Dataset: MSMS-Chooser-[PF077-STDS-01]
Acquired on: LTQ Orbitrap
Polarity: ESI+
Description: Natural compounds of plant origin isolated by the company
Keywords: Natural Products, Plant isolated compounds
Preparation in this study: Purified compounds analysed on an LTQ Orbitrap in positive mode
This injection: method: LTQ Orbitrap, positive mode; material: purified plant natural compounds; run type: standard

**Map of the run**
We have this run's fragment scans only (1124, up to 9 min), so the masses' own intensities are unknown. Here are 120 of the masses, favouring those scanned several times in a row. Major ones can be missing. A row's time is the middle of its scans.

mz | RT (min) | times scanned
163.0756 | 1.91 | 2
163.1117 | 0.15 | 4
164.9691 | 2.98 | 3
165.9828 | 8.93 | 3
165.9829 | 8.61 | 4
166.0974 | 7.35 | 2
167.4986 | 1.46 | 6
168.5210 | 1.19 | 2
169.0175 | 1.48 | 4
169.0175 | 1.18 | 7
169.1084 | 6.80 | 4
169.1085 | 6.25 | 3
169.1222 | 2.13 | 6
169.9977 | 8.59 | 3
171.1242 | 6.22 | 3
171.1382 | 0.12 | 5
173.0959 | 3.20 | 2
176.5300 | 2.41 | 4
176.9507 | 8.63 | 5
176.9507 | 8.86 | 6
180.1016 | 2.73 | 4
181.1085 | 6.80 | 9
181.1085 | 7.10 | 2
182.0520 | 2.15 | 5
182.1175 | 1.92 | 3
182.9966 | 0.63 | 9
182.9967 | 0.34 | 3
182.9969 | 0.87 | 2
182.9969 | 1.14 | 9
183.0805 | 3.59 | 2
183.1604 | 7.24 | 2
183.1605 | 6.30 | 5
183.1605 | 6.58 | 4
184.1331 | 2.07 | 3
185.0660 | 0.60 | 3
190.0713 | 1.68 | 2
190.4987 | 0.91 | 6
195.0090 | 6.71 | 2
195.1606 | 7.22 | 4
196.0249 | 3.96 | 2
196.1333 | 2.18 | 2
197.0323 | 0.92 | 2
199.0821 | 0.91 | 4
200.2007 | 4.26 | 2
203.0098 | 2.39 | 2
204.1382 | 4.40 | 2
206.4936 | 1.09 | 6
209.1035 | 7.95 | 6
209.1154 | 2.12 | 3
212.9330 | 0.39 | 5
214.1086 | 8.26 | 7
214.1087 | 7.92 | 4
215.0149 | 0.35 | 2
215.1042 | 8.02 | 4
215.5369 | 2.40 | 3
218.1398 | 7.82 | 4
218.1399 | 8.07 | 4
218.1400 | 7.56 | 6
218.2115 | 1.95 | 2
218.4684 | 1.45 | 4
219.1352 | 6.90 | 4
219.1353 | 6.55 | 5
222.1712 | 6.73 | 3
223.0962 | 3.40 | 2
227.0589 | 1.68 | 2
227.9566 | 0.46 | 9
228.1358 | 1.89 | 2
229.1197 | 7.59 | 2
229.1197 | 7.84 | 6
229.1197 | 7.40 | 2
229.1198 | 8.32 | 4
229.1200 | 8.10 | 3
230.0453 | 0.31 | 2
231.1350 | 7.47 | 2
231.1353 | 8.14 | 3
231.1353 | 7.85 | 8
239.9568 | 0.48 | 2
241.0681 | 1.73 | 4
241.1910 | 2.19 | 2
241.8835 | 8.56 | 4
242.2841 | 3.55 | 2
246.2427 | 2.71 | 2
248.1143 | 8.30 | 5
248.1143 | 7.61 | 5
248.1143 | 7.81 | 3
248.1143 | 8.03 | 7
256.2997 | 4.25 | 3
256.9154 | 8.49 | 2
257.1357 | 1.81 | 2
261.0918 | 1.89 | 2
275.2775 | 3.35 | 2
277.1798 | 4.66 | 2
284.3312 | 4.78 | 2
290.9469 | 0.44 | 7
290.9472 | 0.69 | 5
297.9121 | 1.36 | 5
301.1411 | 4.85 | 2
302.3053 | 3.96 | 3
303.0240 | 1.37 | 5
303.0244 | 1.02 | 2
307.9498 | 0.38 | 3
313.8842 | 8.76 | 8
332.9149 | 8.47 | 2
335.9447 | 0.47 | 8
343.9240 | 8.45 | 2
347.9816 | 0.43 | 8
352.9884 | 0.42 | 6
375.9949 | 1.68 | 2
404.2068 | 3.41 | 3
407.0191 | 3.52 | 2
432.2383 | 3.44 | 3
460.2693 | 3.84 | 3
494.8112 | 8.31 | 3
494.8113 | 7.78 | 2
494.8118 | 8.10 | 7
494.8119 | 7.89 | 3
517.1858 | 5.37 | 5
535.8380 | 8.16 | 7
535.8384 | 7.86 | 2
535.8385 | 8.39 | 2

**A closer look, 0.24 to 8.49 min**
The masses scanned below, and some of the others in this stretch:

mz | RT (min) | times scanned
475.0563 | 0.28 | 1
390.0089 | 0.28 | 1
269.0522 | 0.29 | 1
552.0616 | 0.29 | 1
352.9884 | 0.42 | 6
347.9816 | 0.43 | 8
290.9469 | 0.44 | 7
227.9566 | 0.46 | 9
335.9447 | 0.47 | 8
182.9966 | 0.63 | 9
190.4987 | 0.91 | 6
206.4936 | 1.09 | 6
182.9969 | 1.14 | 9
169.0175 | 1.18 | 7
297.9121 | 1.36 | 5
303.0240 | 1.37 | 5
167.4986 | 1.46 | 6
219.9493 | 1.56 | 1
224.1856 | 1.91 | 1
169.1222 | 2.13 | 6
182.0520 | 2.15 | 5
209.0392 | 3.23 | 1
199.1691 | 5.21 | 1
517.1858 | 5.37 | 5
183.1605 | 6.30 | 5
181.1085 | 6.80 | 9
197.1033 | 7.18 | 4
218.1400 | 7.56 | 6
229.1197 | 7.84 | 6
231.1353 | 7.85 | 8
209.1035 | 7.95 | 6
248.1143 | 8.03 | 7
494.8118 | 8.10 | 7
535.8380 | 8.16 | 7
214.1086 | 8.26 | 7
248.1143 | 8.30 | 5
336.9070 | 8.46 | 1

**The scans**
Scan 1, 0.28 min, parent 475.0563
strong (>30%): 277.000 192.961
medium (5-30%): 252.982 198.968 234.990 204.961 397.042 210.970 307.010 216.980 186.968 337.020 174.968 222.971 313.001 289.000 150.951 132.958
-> Reads as inorganic or metal-containing ion.

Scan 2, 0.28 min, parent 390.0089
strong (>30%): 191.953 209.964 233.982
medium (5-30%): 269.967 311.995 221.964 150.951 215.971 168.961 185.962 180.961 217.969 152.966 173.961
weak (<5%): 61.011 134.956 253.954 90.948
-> Reads as inorganic or metal-containing ion.

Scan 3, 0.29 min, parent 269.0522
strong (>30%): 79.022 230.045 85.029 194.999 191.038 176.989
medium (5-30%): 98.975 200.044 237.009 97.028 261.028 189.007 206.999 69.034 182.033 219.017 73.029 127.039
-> Reads as metal adduct ion.

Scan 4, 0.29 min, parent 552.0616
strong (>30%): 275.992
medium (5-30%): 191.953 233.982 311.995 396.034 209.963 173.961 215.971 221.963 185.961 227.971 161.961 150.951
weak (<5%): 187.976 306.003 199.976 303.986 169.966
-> Reads as inorganic or metal-containing ion.

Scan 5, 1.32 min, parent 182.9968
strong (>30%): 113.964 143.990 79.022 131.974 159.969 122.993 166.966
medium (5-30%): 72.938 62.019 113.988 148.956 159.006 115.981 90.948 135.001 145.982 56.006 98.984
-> Likely iron adduct ion: FeC4H7N4O+.

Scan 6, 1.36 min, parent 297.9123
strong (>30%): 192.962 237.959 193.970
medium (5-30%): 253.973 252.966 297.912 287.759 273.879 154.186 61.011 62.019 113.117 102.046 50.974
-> Reads as inorganic or metal-containing ion.

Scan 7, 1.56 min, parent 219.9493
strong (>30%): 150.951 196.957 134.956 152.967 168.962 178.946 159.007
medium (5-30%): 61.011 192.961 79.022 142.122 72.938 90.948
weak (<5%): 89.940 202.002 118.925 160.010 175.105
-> Reads as inorganic or metal-containing ion.

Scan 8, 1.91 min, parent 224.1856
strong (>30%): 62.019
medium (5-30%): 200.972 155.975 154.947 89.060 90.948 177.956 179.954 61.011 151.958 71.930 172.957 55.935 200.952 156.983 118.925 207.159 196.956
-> Tentative composition C10H26NO4+. This spectrum alone may not be enough to confirm it. Some main peaks are unassigned, so the spectrum may be mixed.

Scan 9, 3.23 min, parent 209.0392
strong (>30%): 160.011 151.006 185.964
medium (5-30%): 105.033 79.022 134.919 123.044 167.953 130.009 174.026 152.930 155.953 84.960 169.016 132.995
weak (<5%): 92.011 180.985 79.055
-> Reads as inorganic or metal-containing ion.

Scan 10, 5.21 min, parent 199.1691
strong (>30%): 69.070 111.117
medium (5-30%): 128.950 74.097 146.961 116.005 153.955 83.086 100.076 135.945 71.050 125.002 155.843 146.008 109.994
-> Tentative composition C12H23O2+. This spectrum alone may not be enough to confirm it.
Fragment ions:
  69.070 C5H9+ (loss of C7H14O2)
  71.050 C4H7O+ (loss of C8H16O)
  83.086 C6H11+ (loss of C6H12O2)
  111.117 C8H15+ (loss of C4H8O2)

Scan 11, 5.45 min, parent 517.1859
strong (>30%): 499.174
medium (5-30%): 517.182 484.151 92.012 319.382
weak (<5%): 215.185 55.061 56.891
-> Tentative formulas, best first: C31H25N4O4+, score 0.09. Neutral losses: H2O to 499.174.

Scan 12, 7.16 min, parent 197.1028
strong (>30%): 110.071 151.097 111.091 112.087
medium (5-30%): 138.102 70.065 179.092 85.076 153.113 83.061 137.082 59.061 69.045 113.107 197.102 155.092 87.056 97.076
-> Likely formula C8H12N4O2 ([M+H]+, ion C8H13N4O2+).
Fragment ions:
  59.061 C2H7N2+ (loss of C6H6N2O2)
  69.045 C3H5N2+ (loss of C5H8N2O2)
  70.065 C4H8N+ (loss of C4H5N3O2)
  83.061 C4H7N2+ (loss of C4H6N2O2)
  85.076 C4H9N2+ (loss of C4H4N2O2)
  87.056 C3H7N2O+ (loss of C5H6N2O)
  97.076 C5H9N2+ (loss of C3H4N2O2)
  110.071 C5H8N3+ (loss of C3H5NO2)
  111.091 C6H11N2+ (loss of C2H2N2O2)
  112.087 C5H10N3+ (loss of C3H3NO2)
  113.107 C6H13N2+ (loss of C2N2O2)
  137.082 C6H9N4+ (loss of C2H4O2)
  138.102 C7H12N3+ (loss of CHNO2)
  151.097 C7H11N4+ (loss of CH2O2)
  153.113 C7H13N4+ (loss of CO2)
  155.092 C6H11N4O+ (loss of C2H2O)
  179.092 C8H11N4O+ (loss of H2O)
  197.102 precursor
Possible structures for C8H12N4O2 [M+H]+ (probability):
  2-acetamido-3-(1H-imidazol-5-yl)propanamide, CC(=O)NC(Cc1cnc[nH]1)C(N)=O: 9%
  N-acetyl-2-amino-3-(1H-imidazol-5-yl)propanamide, CC(=O)NC(=O)C(N)Cc1cnc[nH]1: 6%
  CC(=N)NC(Cc1cnc[nH]1)C(=O)O (in silico): 3%
  other: 82%

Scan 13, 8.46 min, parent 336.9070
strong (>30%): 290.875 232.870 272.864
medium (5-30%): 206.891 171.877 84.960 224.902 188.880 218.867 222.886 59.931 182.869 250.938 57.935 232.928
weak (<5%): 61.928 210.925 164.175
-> Reads as inorganic or metal-containing ion.

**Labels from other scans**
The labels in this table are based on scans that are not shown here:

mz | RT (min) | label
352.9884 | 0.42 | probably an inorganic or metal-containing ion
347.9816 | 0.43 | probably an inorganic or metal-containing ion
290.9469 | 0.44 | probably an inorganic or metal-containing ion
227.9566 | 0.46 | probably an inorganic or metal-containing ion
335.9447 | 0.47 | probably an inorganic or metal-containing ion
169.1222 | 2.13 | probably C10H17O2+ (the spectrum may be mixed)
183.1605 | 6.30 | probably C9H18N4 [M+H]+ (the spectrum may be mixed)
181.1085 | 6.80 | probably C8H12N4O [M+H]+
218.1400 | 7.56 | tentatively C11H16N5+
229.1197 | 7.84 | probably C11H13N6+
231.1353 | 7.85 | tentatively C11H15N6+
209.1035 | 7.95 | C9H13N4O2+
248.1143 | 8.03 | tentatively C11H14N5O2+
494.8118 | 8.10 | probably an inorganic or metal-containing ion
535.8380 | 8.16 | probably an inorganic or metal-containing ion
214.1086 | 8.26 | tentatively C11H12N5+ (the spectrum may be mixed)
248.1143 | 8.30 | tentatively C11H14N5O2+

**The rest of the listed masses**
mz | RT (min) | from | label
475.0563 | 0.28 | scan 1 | probably an inorganic or metal-containing ion
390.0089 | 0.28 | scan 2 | probably an inorganic or metal-containing ion
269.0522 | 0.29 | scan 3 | probably a metal adduct ion
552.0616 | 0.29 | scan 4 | probably an inorganic or metal-containing ion
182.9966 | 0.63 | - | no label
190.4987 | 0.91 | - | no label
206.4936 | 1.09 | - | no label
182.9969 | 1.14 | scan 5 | probably an iron adduct ion
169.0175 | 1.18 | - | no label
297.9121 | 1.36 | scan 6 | probably an inorganic or metal-containing ion
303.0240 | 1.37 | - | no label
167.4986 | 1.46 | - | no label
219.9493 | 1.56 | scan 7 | probably an inorganic or metal-containing ion
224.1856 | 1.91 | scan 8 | tentatively C10H26NO4+ (the spectrum may be mixed)
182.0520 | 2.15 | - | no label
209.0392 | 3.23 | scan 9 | probably an inorganic or metal-containing ion
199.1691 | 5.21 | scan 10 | tentatively C12H23O2+
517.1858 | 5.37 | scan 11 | no label
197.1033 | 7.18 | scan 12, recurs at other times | probably C8H12N4O2 [M+H]+ (perhaps background, or a peak's tail)
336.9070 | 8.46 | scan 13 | probably an inorganic or metal-containing ion